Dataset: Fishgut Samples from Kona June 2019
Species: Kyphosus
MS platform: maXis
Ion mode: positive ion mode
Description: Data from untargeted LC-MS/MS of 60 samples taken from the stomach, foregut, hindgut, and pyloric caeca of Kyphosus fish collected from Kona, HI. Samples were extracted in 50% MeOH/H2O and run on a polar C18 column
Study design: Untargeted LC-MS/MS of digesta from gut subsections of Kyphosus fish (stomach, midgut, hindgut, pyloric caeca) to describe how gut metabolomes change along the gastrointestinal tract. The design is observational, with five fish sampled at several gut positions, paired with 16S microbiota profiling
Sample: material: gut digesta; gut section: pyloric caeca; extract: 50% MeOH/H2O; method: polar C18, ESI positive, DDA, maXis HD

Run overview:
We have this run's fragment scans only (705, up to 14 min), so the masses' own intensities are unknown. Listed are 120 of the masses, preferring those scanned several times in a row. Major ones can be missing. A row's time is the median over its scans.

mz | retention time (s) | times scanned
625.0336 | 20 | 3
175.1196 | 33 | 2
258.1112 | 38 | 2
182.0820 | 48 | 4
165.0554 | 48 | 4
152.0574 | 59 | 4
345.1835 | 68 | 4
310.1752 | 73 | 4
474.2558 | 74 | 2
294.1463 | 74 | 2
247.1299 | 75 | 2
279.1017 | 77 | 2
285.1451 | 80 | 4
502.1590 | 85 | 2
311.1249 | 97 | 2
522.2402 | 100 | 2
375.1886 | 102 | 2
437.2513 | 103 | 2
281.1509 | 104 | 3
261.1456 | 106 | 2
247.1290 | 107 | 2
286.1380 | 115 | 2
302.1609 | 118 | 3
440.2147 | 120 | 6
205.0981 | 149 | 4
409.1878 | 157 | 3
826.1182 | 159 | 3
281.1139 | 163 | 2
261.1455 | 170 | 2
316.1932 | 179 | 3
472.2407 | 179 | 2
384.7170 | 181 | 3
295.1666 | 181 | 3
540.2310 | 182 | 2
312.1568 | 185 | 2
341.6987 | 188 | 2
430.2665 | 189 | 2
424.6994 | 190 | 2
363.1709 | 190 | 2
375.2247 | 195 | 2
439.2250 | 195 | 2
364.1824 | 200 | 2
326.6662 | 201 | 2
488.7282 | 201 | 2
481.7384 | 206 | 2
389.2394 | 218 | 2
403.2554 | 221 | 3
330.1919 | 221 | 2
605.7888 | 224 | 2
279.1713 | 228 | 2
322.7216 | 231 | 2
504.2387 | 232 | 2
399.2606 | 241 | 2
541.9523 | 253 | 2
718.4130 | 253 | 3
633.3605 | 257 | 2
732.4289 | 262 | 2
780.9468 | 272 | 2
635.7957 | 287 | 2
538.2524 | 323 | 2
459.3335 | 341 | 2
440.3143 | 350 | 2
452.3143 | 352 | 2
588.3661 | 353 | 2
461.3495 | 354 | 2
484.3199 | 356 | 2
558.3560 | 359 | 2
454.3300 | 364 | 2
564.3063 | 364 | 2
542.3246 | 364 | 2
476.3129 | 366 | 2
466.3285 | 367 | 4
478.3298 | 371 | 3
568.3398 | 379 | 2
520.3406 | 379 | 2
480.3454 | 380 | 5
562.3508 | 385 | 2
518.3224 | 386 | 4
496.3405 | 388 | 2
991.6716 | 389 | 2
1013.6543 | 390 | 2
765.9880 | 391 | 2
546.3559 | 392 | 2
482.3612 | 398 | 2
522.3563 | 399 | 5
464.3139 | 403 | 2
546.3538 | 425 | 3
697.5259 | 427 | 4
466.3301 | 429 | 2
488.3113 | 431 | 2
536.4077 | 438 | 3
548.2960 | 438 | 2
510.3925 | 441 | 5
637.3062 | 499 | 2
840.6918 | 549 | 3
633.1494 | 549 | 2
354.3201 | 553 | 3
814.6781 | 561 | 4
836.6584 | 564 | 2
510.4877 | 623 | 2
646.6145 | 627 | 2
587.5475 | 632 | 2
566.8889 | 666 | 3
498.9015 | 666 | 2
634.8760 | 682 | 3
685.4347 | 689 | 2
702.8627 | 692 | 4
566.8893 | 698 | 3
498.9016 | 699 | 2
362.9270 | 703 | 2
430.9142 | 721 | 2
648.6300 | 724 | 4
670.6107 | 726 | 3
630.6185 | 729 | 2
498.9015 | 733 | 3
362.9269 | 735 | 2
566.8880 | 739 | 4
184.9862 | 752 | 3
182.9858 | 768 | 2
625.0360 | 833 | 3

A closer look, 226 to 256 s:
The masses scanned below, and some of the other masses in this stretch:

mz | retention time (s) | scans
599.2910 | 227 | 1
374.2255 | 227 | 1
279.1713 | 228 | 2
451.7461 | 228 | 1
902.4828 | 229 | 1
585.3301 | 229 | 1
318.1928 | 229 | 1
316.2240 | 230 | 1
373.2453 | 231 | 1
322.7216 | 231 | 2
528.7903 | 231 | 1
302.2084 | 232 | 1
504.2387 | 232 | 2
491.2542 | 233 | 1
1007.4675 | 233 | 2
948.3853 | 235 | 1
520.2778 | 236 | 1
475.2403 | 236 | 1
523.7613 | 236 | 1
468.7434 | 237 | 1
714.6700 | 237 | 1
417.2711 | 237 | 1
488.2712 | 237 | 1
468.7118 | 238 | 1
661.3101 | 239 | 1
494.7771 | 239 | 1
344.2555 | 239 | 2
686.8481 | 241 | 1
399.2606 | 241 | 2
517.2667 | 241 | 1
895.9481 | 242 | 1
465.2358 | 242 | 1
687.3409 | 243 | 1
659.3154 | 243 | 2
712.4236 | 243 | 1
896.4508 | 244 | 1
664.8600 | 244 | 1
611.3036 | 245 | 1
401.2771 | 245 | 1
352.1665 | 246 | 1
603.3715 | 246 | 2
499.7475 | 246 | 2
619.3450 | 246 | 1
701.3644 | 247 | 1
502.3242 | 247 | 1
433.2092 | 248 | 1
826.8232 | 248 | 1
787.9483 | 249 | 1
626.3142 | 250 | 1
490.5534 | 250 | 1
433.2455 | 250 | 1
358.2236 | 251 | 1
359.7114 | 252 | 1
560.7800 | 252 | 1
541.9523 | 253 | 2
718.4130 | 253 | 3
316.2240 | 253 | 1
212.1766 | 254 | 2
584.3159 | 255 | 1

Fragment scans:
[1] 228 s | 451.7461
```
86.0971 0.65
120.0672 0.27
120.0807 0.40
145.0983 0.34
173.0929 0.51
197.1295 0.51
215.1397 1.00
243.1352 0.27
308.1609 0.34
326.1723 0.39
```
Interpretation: Fragments with one fitting formula: 86.0971 C5H12N+.

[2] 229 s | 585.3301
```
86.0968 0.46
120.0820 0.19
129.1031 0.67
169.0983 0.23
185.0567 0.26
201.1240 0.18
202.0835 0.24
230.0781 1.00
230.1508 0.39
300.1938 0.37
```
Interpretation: Fragments with one fitting formula: 86.0968 C5H12N+.

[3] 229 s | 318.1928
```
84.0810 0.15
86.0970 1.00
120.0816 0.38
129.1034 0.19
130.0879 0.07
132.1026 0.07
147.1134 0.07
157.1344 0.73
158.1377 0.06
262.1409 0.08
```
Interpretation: Ion formula probably C15H28NO6+. This spectrum alone may not be enough to confirm it. Confidence 0.58.

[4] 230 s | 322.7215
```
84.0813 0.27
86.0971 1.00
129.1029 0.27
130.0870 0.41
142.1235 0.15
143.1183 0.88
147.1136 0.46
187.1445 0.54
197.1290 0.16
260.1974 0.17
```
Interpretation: Fragments with one fitting formula: 86.0971 C5H12N+, 84.0813 C5H10N+.

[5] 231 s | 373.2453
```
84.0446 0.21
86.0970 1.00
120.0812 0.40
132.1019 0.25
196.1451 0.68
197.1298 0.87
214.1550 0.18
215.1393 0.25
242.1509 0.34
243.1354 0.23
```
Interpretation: C17H33N4O5+; most likely C17H32N4O5 as [M+H]+. No structure assigned. Confidence 0.88.
Peak formulas, by exact mass:
243.1354 C11H19N2O4+ (C6H14N2O lost)
242.1509 C11H20N3O3+ (C6H13NO2 lost)
215.1393 C10H19N2O3+ (C7H14N2O2 lost)
214.1550 C10H20N3O2+ (C7H13NO3 lost)
197.1298 C10H17N2O2+ (C7H16N2O3 lost)
196.1451 C10H18N3O+ (C7H15NO4 lost)
132.1019 C6H14NO2+
86.0970 C5H12N+
84.0446 C4H6NO+

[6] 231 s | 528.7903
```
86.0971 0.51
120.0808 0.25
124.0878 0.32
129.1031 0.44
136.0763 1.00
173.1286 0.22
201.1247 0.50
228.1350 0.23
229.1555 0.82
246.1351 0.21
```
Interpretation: Fragments with one fitting formula: 86.0971 C5H12N+.

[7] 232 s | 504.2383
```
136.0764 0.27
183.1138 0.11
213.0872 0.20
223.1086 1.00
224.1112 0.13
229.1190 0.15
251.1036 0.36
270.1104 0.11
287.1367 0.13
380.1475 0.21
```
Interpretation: Candidate ion formulas, none certain: C22H38N3O8S+, score 0.10.

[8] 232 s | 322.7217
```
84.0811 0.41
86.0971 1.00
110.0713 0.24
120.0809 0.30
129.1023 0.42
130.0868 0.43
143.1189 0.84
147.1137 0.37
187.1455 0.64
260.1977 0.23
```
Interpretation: Fragments with one fitting formula: 110.0713 C5H8N3+, 86.0971 C5H12N+, 84.0811 C5H10N+.

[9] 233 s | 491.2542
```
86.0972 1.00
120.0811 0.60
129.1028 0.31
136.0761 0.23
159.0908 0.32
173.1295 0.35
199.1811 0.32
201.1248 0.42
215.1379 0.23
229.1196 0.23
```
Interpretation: Fragments with one fitting formula: 86.0972 C5H12N+. Candidate ion formulas, none certain: C29H35N2O5+, score 0.28.

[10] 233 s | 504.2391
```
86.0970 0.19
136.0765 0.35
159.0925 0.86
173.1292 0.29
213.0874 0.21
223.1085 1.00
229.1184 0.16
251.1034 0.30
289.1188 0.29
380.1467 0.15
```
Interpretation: Ion formula probably C22H38N3O8S+. This spectrum alone may not be enough to confirm it. Confidence 0.51.
Peak formulas, by exact mass:
289.1188 C12H19NO7+•
251.1034 C12H15N2O4+
229.1184 C10H17N2O4+
223.1085 C11H15N2O3+
213.0874 C9H13N2O4+
173.1292 C8H17N2O2+
159.0925 C10H11N2+
136.0765 C8H10NO+
86.0970 C5H12N+

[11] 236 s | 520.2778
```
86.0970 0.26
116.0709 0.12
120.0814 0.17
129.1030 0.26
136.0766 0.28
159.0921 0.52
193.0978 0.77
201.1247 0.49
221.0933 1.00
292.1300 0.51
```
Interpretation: Fragments with one fitting formula: 159.0921 C10H11N2+, 116.0709 C5H10NO2+, 86.0970 C5H12N+.

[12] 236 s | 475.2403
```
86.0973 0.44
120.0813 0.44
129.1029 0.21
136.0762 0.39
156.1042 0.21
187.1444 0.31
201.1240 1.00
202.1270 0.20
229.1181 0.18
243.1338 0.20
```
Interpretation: C20H35N4O9+; most likely C20H34N4O9 as [M+H]+. No structure assigned. This scan alone may not settle the call. Confidence 0.90.
Peak formulas, by exact mass:
243.1338 C11H19N2O4+
229.1181 C10H17N2O4+
201.1240 C9H17N2O3+
187.1444 C9H19N2O2+
136.0762 C8H10NO+
86.0973 C5H12N+

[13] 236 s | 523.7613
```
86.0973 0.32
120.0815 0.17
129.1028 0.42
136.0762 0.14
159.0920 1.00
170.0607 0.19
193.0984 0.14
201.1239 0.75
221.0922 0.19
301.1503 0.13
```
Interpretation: Fragments with one fitting formula: 159.0920 C10H11N2+, 86.0973 C5H12N+.

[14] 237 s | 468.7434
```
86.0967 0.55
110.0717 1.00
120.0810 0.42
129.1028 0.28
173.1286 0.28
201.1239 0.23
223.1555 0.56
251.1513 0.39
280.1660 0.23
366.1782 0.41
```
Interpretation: Fragments with one fitting formula: 86.0967 C5H12N+.

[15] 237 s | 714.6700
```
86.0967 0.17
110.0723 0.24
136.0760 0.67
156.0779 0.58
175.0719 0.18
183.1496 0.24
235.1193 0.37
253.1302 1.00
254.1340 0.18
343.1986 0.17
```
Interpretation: Fragments with one fitting formula: 86.0967 C5H12N+.

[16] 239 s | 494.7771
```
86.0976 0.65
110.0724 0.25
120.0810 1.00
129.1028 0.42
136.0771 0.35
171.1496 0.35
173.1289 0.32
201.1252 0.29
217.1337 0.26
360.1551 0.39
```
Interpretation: Fragments with one fitting formula: 136.0771 C8H10NO+, 86.0976 C5H12N+.

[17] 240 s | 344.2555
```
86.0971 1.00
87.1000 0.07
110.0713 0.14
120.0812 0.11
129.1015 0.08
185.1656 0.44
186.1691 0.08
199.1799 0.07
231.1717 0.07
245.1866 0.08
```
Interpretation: Tentatively Val-Leu-Ile, CCC(C)C(NC(=O)C(CC(C)C)NC(=O)C(N)C(C)C)C(=O)O or a related isomer (C17H33N3O4, [M+H]+). Confidence 0.50. Likely class: Polypeptides.
Peak formulas, by exact mass:
245.1866 C12H25N2O3+ (C5H9NO lost)
231.1717 C11H23N2O3+ (C6H11NO lost)
185.1656 C10H21N2O+ (C7H13NO3 lost)
110.0713 C5H8N3+
86.0971 C5H12N+

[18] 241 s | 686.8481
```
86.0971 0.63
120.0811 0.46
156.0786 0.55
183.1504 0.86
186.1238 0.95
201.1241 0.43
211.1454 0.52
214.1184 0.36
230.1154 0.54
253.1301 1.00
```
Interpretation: Fragments with one fitting formula: 86.0971 C5H12N+.

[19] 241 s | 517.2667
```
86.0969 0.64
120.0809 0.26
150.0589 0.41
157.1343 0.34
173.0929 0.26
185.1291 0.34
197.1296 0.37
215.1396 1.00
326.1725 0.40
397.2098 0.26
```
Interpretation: Fragments with one fitting formula: 86.0969 C5H12N+.

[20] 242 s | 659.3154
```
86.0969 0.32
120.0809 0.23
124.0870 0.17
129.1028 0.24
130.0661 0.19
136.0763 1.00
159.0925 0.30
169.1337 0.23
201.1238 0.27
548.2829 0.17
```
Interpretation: Fragments with one fitting formula: 159.0925 C10H11N2+, 130.0661 C9H8N+, 124.0870 C6H10N3+, 86.0969 C5H12N+.

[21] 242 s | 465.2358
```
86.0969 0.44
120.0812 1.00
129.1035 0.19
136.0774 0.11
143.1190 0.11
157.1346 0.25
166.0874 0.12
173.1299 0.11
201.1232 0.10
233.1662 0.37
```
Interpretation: Ion formula probably C22H33N4O7+. Confidence 0.56.
Peak formulas, by exact mass:
233.1662 C14H21N2O+
201.1232 C9H17N2O3+
173.1299 C8H17N2O2+
166.0874 C9H12NO2+
157.1346 C8H17N2O+
143.1190 C7H15N2O+
136.0774 C8H10NO+
86.0969 C5H12N+

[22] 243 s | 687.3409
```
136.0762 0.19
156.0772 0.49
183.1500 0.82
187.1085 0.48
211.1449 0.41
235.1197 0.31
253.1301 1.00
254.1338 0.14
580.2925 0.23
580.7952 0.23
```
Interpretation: Unknown.

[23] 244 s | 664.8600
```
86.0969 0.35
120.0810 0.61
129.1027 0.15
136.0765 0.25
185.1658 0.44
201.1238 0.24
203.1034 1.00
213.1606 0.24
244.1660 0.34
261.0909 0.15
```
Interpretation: Fragments with one fitting formula: 86.0969 C5H12N+.

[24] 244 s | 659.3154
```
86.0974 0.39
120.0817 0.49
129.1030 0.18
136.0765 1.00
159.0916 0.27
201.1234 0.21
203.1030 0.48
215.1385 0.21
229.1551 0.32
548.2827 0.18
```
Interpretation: Fragments with one fitting formula: 86.0974 C5H12N+.

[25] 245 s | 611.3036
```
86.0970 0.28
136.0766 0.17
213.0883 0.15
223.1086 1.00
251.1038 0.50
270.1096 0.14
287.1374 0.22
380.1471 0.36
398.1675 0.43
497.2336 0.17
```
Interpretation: Fragments with one fitting formula: 86.0970 C5H12N+.

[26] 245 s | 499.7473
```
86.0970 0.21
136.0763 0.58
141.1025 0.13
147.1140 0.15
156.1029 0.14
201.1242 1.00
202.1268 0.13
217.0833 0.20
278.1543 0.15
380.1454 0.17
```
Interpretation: Fragments with one fitting formula: 86.0970 C5H12N+.

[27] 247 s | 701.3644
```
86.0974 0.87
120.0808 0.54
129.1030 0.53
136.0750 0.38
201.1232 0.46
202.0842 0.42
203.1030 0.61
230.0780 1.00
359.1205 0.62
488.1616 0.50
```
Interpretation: Fragments with one fitting formula: 86.0974 C5H12N+.

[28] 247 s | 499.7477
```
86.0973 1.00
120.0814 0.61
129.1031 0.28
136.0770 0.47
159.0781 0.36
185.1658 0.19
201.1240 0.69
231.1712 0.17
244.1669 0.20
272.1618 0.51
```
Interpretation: Fragments with one fitting formula: 136.0770 C8H10NO+, 86.0973 C5H12N+.

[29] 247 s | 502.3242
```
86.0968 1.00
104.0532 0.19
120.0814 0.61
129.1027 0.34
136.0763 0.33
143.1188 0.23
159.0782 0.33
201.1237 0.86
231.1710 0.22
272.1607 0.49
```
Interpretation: C23H44N5O7+; most likely C23H43N5O7 as [M+H]+. No structure assigned. Confidence 0.73.
Peak formulas, by exact mass:
272.1607 C12H22N3O4+
231.1710 C11H23N2O3+
201.1237 C9H17N2O3+
159.0782 C6H11N2O3+
143.1188 C7H15N2O+
136.0763 C8H10NO+
86.0968 C5H12N+

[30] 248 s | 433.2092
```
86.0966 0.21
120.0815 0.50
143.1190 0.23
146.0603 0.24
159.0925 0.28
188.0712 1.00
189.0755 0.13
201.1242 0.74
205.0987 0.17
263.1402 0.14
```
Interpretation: C21H29N4O6+; most likely C21H28N4O6 as [M+H]+. No structure assigned. Confidence 0.86.
Peak formulas, by exact mass:
263.1402 C14H19N2O3+ (C7H10N2O3 lost)
205.0987 C11H13N2O2+
201.1242 C9H17N2O3+
188.0712 C11H10NO2+
159.0925 C10H11N2+
146.0603 C9H8NO+
143.1190 C7H15N2O+
86.0966 C5H12N+
Candidates for C21H28N4O6 [M+H]+, with the chance of each:
CC(C)CC(NC(=O)C(N)CC(=O)O)C(=O)NC(Cc1c[nH]c2ccccc12)C(=O)O: 0.21
CCC(C)C(NC(=O)C(N)CC(=O)O)C(=O)NC(Cc1c[nH]c2ccccc12)C(=O)O: 0.09
none of these: 0.70

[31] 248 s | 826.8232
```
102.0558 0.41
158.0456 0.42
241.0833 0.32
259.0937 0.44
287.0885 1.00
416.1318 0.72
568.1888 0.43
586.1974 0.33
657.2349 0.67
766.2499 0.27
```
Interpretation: Fragments with one fitting formula: 102.0558 C4H8NO2+.

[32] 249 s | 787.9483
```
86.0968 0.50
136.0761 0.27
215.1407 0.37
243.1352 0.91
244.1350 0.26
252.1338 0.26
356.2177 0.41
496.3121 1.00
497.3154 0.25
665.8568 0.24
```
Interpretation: Fragments with one fitting formula: 86.0968 C5H12N+.

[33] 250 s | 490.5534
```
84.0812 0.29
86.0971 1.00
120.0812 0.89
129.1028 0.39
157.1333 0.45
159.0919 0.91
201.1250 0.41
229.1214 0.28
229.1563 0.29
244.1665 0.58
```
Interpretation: Fragments with one fitting formula: 159.0919 C10H11N2+, 86.0971 C5H12N+, 84.0812 C5H10N+.

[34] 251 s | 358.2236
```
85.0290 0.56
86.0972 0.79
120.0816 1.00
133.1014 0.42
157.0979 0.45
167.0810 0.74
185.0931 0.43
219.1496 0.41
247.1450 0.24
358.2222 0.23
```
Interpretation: Probably CAR 11:2;O2, C18H31NO6, as [M+H]+. This scan alone may not settle the call. Confidence 0.74.
Peak formulas, by exact mass:
358.2222 C18H32NO6+ (precursor)
133.1014 C10H13+
86.0972 C5H12N+
85.0290 C4H5O2+

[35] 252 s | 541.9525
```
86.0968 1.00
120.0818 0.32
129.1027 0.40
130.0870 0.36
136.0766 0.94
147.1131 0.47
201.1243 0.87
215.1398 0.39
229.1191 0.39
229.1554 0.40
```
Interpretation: Fragments with one fitting formula: 147.1131 C6H15N2O2+, 86.0968 C5H12N+.

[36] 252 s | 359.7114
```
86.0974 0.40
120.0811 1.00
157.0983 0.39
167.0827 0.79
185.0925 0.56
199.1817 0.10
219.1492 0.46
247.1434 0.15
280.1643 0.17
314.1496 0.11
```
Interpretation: Fragments with one fitting formula: 86.0974 C5H12N+.

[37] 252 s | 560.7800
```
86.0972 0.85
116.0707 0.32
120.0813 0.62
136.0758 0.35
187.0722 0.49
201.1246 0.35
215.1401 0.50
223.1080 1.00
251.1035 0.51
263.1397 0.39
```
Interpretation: Fragments with one fitting formula: 116.0707 C5H10NO2+, 86.0972 C5H12N+.

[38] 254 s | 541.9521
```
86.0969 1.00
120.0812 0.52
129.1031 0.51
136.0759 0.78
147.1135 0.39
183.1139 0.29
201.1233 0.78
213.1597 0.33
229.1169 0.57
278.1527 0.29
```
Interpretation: Fragments with one fitting formula: 86.0969 C5H12N+.

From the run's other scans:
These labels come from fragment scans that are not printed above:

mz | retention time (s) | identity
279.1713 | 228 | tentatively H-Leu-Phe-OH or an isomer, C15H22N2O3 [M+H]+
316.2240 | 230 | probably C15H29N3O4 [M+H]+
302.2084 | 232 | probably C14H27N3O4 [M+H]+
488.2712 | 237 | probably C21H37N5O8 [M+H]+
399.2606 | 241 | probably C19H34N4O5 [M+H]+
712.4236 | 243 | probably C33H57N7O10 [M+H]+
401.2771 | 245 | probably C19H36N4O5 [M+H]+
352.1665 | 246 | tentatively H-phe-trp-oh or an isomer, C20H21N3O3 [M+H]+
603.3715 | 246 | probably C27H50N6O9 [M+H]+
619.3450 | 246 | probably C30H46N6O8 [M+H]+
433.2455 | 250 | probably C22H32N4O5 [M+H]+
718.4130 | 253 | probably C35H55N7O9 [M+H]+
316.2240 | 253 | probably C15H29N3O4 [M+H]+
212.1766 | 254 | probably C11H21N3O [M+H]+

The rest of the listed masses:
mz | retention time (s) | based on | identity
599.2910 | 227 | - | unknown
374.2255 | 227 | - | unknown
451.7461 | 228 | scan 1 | unknown
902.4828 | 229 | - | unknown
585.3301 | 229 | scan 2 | unknown
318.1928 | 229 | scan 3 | tentatively C15H28NO6+
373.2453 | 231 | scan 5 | probably C17H32N4O5 [M+H]+
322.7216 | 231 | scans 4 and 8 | unknown
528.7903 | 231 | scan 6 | unknown
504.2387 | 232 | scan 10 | tentatively C22H38N3O8S+
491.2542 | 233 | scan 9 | unknown
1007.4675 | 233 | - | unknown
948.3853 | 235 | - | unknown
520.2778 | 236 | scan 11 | unknown
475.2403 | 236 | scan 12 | probably C20H34N4O9 [M+H]+
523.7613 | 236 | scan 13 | unknown
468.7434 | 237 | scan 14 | unknown
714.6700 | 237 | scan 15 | unknown
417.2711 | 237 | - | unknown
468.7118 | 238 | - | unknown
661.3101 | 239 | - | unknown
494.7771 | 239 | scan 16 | unknown
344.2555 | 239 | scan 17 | tentatively Val-Leu-Ile or an isomer, C17H33N3O4 [M+H]+
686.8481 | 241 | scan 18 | unknown
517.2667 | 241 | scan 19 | unknown
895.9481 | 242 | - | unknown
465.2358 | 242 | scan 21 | tentatively C22H33N4O7+
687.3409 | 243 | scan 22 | unknown
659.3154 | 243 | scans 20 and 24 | unknown
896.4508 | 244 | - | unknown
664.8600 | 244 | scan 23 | unknown
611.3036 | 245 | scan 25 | unknown
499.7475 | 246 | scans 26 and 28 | unknown
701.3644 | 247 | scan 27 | unknown
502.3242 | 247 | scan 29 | probably C23H43N5O7 [M+H]+
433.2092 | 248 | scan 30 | probably C21H28N4O6 [M+H]+
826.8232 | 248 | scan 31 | unknown
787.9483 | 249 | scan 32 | unknown
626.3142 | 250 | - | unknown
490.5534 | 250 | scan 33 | unknown
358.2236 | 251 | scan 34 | likely CAR 11:2;O2, C18H31NO6 [M+H]+
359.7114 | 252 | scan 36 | unknown
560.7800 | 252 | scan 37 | unknown
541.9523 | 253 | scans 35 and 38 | unknown
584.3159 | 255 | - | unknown